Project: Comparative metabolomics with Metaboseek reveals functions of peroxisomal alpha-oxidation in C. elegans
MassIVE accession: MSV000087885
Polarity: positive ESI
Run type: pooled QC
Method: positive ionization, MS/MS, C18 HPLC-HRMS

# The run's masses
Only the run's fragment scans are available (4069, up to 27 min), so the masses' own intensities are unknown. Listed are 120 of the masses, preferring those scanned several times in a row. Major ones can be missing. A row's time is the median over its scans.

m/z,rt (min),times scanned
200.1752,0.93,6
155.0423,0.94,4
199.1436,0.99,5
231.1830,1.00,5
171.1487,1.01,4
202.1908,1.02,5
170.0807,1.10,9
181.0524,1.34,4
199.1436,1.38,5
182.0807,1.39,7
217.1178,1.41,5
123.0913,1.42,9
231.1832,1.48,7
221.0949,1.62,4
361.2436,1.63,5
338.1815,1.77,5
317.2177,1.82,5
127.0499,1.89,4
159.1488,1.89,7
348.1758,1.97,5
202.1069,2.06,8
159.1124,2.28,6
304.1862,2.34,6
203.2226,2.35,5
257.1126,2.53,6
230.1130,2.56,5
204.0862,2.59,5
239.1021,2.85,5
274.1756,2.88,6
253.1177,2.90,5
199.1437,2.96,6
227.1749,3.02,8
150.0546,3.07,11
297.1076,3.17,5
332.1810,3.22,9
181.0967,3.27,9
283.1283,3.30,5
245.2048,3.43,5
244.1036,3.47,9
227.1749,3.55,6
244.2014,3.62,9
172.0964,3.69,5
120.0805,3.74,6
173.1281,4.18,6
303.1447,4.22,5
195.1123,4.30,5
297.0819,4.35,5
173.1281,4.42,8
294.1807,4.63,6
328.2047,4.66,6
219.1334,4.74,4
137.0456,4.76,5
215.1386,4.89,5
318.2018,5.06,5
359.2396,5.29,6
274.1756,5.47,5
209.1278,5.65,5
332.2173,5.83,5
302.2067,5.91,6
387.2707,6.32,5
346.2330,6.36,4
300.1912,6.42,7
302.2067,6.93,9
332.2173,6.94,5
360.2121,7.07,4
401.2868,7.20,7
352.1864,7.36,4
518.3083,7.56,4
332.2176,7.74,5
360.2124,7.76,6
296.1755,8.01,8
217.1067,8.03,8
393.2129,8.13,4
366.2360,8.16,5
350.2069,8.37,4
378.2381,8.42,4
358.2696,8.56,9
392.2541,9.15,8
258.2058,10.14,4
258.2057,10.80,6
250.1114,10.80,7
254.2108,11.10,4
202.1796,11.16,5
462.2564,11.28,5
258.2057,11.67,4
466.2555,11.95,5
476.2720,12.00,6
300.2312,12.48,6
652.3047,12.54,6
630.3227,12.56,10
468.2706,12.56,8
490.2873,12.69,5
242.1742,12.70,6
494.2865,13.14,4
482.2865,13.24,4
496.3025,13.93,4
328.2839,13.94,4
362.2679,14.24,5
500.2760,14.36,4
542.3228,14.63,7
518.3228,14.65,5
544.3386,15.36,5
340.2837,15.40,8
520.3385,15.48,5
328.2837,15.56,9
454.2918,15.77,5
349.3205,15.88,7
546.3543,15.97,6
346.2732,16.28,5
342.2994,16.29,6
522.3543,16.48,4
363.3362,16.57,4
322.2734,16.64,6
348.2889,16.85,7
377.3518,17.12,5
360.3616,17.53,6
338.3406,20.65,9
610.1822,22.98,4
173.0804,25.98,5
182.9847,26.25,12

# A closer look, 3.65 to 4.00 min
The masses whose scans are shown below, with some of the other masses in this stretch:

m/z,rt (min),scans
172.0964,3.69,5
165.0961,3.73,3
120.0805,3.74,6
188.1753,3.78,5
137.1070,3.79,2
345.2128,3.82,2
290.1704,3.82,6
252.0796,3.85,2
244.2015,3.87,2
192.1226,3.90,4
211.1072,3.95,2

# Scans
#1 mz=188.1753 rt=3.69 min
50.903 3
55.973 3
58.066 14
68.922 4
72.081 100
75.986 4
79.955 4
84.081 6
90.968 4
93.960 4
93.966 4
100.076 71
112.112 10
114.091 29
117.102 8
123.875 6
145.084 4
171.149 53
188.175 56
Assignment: [M+H]+ of C9H21N3O; probably N8-Acetylspermidine, CC(=O)NCCCCNCCCN or a near isomer.
Fragment ions:
  58.066 C3H8N+ (loss of C6H14N2O)
  72.081 C4H10N+ (loss of C5H12N2O)
  84.081 C5H10N+ (loss of C4H12N2O)
  100.076 C5H10NO+ (loss of C4H12N2)
  112.112 C7H14N+ (loss of C2H8N2O)
  114.091 C6H12NO+ (loss of C3H10N2)
  117.102 C5H13N2O+ (loss of C4H9N)
  171.149 C9H19N2O+ (loss of NH3)
  188.175 C9H22N3O+ (precursor)

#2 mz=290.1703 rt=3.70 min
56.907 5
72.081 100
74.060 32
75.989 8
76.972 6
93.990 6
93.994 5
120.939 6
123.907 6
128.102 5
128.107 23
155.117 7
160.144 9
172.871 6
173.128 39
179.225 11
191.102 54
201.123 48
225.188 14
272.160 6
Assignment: [M+H]+ of C12H23N3O5; a weak lead is Val-Thr-Ala, CC(NC(=O)C(NC(=O)C(N)C(C)C)C(C)O)C(=O)O or something close to it.
Fragment ions:
  72.081 C4H10N+
  74.060 C3H8NO+
  128.107 C7H14NO+ (loss of C5H10N2O4)
  155.117 C8H15N2O+ (loss of C4H9NO4)
  160.144 C7H18N3O+ (loss of C5H6O4)
  173.128 C8H17N2O2+ (loss of C4H7NO3)
  191.102 C7H15N2O4+ (loss of C5H9NO)
  201.123 C9H17N2O3+ (loss of C3H7NO2)
  272.160 C12H22N3O4+ (loss of H2O)
Chance of each structure for C12H23N3O5 [M+H]+:
  Val-Thr-Ala, CC(NC(=O)C(NC(=O)C(N)C(C)C)C(C)O)C(=O)O 0.41
  something else 0.59

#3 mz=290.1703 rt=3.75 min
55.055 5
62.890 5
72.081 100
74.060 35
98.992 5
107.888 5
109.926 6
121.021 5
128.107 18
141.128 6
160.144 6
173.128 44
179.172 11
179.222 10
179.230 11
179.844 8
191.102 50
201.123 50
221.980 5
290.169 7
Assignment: [M+H]+ of C12H23N3O5; a weak lead is Val-Thr-Ala, CC(NC(=O)C(NC(=O)C(N)C(C)C)C(C)O)C(=O)O or something close to it.
Fragment ions:
  55.055 C4H7+
  72.081 C4H10N+
  74.060 C3H8NO+
  128.107 C7H14NO+ (loss of C5H10N2O4)
  160.144 C7H18N3O+ (loss of C5H6O4)
  173.128 C8H17N2O2+ (loss of C4H7NO3)
  191.102 C7H15N2O4+ (loss of C5H9NO)
  201.123 C9H17N2O3+ (loss of C3H7NO2)
  290.169 C12H24N3O5+ (precursor)
Chance of each structure for C12H23N3O5 [M+H]+:
  Val-Thr-Ala, CC(NC(=O)C(NC(=O)C(N)C(C)C)C(C)O)C(=O)O 0.41
  something else 0.59

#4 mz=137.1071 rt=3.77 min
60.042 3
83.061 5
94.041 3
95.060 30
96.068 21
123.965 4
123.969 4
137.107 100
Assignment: Likely formula C8H12N2 ([M+H]+, ion C8H13N2+).
Fragment ions:
  83.061 C4H7N2+ (loss of C4H6)
  95.060 C5H7N2+ (loss of C3H6)
  137.107 C8H13N2+ (precursor)

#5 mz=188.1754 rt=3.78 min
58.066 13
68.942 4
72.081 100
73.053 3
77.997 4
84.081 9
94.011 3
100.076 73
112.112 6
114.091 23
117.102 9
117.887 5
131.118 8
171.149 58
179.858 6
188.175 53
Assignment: [M+H]+ of C9H21N3O; probably N8-Acetylspermidine, CC(=O)NCCCCNCCCN or a near isomer. Class: Carboximidic acids and derivatives.
Fragment ions:
  58.066 C3H8N+ (loss of C6H14N2O)
  72.081 C4H10N+ (loss of C5H12N2O)
  84.081 C5H10N+ (loss of C4H12N2O)
  100.076 C5H10NO+ (loss of C4H12N2)
  112.112 C7H14N+ (loss of C2H8N2O)
  114.091 C6H12NO+ (loss of C3H10N2)
  117.102 C5H13N2O+ (loss of C4H9N)
  131.118 C6H15N2O+ (loss of C3H7N)
  171.149 C9H19N2O+ (loss of NH3)
  188.175 C9H22N3O+ (precursor)

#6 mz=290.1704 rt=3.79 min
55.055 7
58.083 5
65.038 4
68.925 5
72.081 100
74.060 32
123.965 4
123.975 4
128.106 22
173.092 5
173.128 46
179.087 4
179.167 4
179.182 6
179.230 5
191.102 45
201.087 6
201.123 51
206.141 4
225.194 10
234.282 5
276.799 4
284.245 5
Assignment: [M+H]+ of C12H23N3O5; a weak lead is Val-Thr-Ala, CC(NC(=O)C(NC(=O)C(N)C(C)C)C(C)O)C(=O)O or something close to it.
Fragment ions:
  55.055 C4H7+
  72.081 C4H10N+
  74.060 C3H8NO+
  128.106 C7H14NO+ (loss of C5H10N2O4)
  173.092 C7H13N2O3+ (loss of C5H11NO2)
  173.128 C8H17N2O2+ (loss of C4H7NO3)
  191.102 C7H15N2O4+ (loss of C5H9NO)
  201.087 C8H13N2O4+ (loss of C4H11NO)
  201.123 C9H17N2O3+ (loss of C3H7NO2)
Chance of each structure for C12H23N3O5 [M+H]+:
  Val-Thr-Ala, CC(NC(=O)C(NC(=O)C(N)C(C)C)C(C)O)C(=O)O 0.41
  something else 0.59

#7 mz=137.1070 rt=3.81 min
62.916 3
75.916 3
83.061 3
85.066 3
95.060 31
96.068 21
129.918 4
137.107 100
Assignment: Likely formula C8H12N2 ([M+H]+, ion C8H13N2+).
Fragment ions:
  83.061 C4H7N2+ (loss of C4H6)
  95.060 C5H7N2+ (loss of C3H6)
  137.107 C8H13N2+ (precursor)

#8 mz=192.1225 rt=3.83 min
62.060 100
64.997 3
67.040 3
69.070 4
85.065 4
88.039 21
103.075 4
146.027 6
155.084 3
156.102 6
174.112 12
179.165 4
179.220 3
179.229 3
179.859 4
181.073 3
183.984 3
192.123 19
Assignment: Tentatively 2,4-dihydroxy-N-(2-hydroxyethyl)-3,3-dimethylbutanamide, CC(C)(CO)C(O)C(=O)NCCO (C8H17NO4, [M+H]+). Class: Organonitrogen compounds.
Fragment ions:
  62.060 C2H8NO+ (loss of C6H10O3)
  69.070 C5H9+ (loss of C3H9NO4)
  85.065 C5H9O+ (loss of C3H9NO3)
  88.039 C3H6NO2+ (loss of C5H12O2)
  103.075 C5H11O2+ (loss of C3H7NO2)
  156.102 C8H14NO2+ (loss of 2 H2O)
  174.112 C8H16NO3+ (loss of H2O)
  192.123 C8H18NO4+ (precursor)
Chance of each structure for C8H17NO4 [M+H]+:
  2,4-dihydroxy-N-(2-hydroxyethyl)-3,3-dimethylbutanamide, CC(C)(CO)C(O)C(=O)NCCO 0.55
  something else 0.45

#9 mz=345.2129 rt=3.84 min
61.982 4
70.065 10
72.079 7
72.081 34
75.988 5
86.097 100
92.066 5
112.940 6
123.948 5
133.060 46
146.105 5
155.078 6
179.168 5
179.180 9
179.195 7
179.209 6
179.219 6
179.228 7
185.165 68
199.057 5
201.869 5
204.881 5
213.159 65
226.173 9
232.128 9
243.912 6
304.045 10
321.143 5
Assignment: Ion formula probably C15H29N4O5+.
Fragment ions:
  70.065 C4H8N+
  72.081 C4H10N+
  86.097 C5H12N+
  133.060 C4H9N2O3+
  185.165 C10H21N2O+ (loss of C5H8N2O4)
  213.159 C11H21N2O2+ (loss of C4H8N2O3)
  232.128 C9H18N3O4+ (loss of C6H11NO)
Chance of each structure for C15H28N4O5 [M+H]+:
  Leu-Val-Asn, CC(C)CC(N)C(=O)NC(C(=O)NC(CC(N)=O)C(=O)O)C(C)C 0.31
  Val-Ile-Asn, CCC(C)C(NC(=O)C(N)C(C)C)C(=O)NC(CC(N)=O)C(=O)O 0.05
  something else 0.64

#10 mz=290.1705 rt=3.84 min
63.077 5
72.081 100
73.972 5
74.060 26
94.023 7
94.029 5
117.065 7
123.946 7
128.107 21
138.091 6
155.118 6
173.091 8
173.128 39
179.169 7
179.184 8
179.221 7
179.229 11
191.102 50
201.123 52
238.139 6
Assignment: [M+H]+ of C12H23N3O5; a weak lead is Val-Thr-Ala, CC(NC(=O)C(NC(=O)C(N)C(C)C)C(C)O)C(=O)O or something close to it.
Fragment ions:
  72.081 C4H10N+
  74.060 C3H8NO+
  94.029 C5H4NO+
  117.065 C4H9N2O2+ (loss of C8H15NO3)
  128.107 C7H14NO+ (loss of C5H10N2O4)
  138.091 C8H12NO+ (loss of C4H12N2O4)
  155.118 C8H15N2O+ (loss of C4H9NO4)
  173.091 C7H13N2O3+ (loss of C5H11NO2)
  173.128 C8H17N2O2+ (loss of C4H7NO3)
  191.102 C7H15N2O4+ (loss of C5H9NO)
  201.123 C9H17N2O3+ (loss of C3H7NO2)
  238.139 C8H20N3O5+ (loss of C4H4)
Chance of each structure for C12H23N3O5 [M+H]+:
  Val-Thr-Ala, CC(NC(=O)C(NC(=O)C(N)C(C)C)C(C)O)C(=O)O 0.41
  something else 0.59

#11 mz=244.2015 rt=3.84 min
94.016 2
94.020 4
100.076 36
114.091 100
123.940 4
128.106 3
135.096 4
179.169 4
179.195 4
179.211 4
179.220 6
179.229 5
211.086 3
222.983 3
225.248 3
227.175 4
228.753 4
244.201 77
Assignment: Formula candidates: C12H26N3O2+ 0.78. Top candidate: [M+H]+ of C12H25N3O2. Assuming C12H26N3O2+: assigned product ions: 114.091 C6H12NO+, 100.076 C5H10NO+.

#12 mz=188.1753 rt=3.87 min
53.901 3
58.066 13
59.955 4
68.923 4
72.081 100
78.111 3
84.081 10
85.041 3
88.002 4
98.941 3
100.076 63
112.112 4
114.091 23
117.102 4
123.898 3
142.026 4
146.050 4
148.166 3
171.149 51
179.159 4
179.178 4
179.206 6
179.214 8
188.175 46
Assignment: [M+H]+ of C9H21N3O; probably N8-Acetylspermidine, CC(=O)NCCCCNCCCN or a near isomer. Class: Carboximidic acids and derivatives.
Fragment ions:
  58.066 C3H8N+ (loss of C6H14N2O)
  72.081 C4H10N+ (loss of C5H12N2O)
  84.081 C5H10N+ (loss of C4H12N2O)
  100.076 C5H10NO+ (loss of C4H12N2)
  112.112 C7H14N+ (loss of C2H8N2O)
  114.091 C6H12NO+ (loss of C3H10N2)
  171.149 C9H19N2O+ (loss of NH3)
  188.175 C9H22N3O+ (precursor)

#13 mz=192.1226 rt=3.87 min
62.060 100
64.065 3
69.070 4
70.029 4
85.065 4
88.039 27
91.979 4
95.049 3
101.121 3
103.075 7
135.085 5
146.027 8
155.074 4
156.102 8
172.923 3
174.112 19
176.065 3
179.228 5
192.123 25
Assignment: Tentatively 2,4-dihydroxy-N-(2-hydroxyethyl)-3,3-dimethylbutanamide, CC(C)(CO)C(O)C(=O)NCCO (C8H17NO4, [M+H]+).
Fragment ions:
  62.060 C2H8NO+ (loss of C6H10O3)
  69.070 C5H9+ (loss of C3H9NO4)
  85.065 C5H9O+ (loss of C3H9NO3)
  88.039 C3H6NO2+ (loss of C5H12O2)
  103.075 C5H11O2+ (loss of C3H7NO2)
  156.102 C8H14NO2+ (loss of 2 H2O)
  174.112 C8H16NO3+ (loss of H2O)
  192.123 C8H18NO4+ (precursor)
Chance of each structure for C8H17NO4 [M+H]+:
  2,4-dihydroxy-N-(2-hydroxyethyl)-3,3-dimethylbutanamide, CC(C)(CO)C(O)C(=O)NCCO 0.56
  something else 0.44

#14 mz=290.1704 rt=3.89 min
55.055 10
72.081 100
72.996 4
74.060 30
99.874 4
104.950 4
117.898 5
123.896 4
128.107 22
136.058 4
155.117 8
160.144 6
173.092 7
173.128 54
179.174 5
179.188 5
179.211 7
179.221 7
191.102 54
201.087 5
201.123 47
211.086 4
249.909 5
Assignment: [M+H]+ of C12H23N3O5; a weak lead is Val-Thr-Ala, CC(NC(=O)C(NC(=O)C(N)C(C)C)C(C)O)C(=O)O or something close to it.
Fragment ions:
  55.055 C4H7+
  72.081 C4H10N+
  74.060 C3H8NO+
  128.107 C7H14NO+ (loss of C5H10N2O4)
  155.117 C8H15N2O+ (loss of C4H9NO4)
  160.144 C7H18N3O+ (loss of C5H6O4)
  173.092 C7H13N2O3+ (loss of C5H11NO2)
  173.128 C8H17N2O2+ (loss of C4H7NO3)
  191.102 C7H15N2O4+ (loss of C5H9NO)
  201.087 C8H13N2O4+ (loss of C4H11NO)
  201.123 C9H17N2O3+ (loss of C3H7NO2)
Chance of each structure for C12H23N3O5 [M+H]+:
  Val-Thr-Ala, CC(NC(=O)C(NC(=O)C(N)C(C)C)C(C)O)C(=O)O 0.41
  something else 0.59

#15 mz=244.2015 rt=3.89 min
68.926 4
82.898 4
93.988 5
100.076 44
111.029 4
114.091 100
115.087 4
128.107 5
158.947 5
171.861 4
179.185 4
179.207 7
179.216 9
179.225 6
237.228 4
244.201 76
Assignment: Low-mass fragments fit 128.107 C7H14NO+, 114.091 C6H12NO+, 100.076 C5H10NO+. Formula candidates: C12H26N3O2+ 0.20.

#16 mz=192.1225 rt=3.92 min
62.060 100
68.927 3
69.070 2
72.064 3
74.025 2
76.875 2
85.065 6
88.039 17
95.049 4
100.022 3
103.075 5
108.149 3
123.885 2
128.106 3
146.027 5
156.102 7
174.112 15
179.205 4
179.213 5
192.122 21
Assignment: Tentatively 2,4-dihydroxy-N-(2-hydroxyethyl)-3,3-dimethylbutanamide, CC(C)(CO)C(O)C(=O)NCCO (C8H17NO4, [M+H]+).
Fragment ions:
  62.060 C2H8NO+ (loss of C6H10O3)
  85.065 C5H9O+ (loss of C3H9NO3)
  88.039 C3H6NO2+ (loss of C5H12O2)
  103.075 C5H11O2+ (loss of C3H7NO2)
  156.102 C8H14NO2+ (loss of 2 H2O)
  174.112 C8H16NO3+ (loss of H2O)
  192.122 C8H18NO4+ (precursor)
Chance of each structure for C8H17NO4 [M+H]+:
  2,4-dihydroxy-N-(2-hydroxyethyl)-3,3-dimethylbutanamide, CC(C)(CO)C(O)C(=O)NCCO 0.56
  something else 0.44

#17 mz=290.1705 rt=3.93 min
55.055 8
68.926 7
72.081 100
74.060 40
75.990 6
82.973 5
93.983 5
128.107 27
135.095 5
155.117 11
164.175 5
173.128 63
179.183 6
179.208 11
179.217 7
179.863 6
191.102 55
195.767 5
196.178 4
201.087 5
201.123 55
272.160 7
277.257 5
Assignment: [M+H]+ of C12H23N3O5; a weak lead is Val-Thr-Ala, CC(NC(=O)C(NC(=O)C(N)C(C)C)C(C)O)C(=O)O or something close to it.
Fragment ions:
  55.055 C4H7+
  72.081 C4H10N+
  74.060 C3H8NO+
  128.107 C7H14NO+ (loss of C5H10N2O4)
  155.117 C8H15N2O+ (loss of C4H9NO4)
  173.128 C8H17N2O2+ (loss of C4H7NO3)
  191.102 C7H15N2O4+ (loss of C5H9NO)
  201.087 C8H13N2O4+ (loss of C4H11NO)
  201.123 C9H17N2O3+ (loss of C3H7NO2)
  272.160 C12H22N3O4+ (loss of H2O)
Chance of each structure for C12H23N3O5 [M+H]+:
  Val-Thr-Ala, CC(NC(=O)C(NC(=O)C(N)C(C)C)C(C)O)C(=O)O 0.41
  something else 0.59

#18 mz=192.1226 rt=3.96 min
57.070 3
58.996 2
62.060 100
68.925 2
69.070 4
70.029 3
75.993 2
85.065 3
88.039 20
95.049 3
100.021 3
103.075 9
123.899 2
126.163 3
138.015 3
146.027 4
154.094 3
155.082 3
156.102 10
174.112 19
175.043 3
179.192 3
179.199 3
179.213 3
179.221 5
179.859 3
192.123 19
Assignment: Tentatively 2,4-dihydroxy-N-(2-hydroxyethyl)-3,3-dimethylbutanamide, CC(C)(CO)C(O)C(=O)NCCO (C8H17NO4, [M+H]+).
Fragment ions:
  62.060 C2H8NO+ (loss of C6H10O3)
  69.070 C5H9+ (loss of C3H9NO4)
  88.039 C3H6NO2+ (loss of C5H12O2)
  103.075 C5H11O2+ (loss of C3H7NO2)
  156.102 C8H14NO2+ (loss of 2 H2O)
  174.112 C8H16NO3+ (loss of H2O)
  192.123 C8H18NO4+ (precursor)
Chance of each structure for C8H17NO4 [M+H]+:
  2,4-dihydroxy-N-(2-hydroxyethyl)-3,3-dimethylbutanamide, CC(C)(CO)C(O)C(=O)NCCO 0.55
  something else 0.45

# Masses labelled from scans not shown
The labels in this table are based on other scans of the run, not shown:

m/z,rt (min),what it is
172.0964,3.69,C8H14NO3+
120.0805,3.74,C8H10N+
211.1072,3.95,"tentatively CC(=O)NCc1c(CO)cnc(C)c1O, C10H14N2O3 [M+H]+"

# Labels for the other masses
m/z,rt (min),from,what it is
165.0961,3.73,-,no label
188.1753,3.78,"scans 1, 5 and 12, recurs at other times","likely N8-Acetylspermidine or an isomer, C9H21N3O [M+H]+ (perhaps background, or a peak's tail)"
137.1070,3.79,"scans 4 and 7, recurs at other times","probably C8H12N2 [M+H]+ (perhaps background, or a peak's tail)"
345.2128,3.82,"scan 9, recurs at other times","tentatively C15H29N4O5+ (perhaps background, or a peak's tail)"
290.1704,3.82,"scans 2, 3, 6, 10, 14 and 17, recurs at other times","tentatively Val-Thr-Ala or an isomer, C12H23N3O5 [M+H]+ (perhaps background, or a peak's tail)"
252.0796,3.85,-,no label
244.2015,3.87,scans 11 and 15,no label
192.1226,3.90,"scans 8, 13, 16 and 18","tentatively 2,4-dihydroxy-N-(2-hydroxyethyl)-3,3-dimethylbutanamide, C8H17NO4 [M+H]+"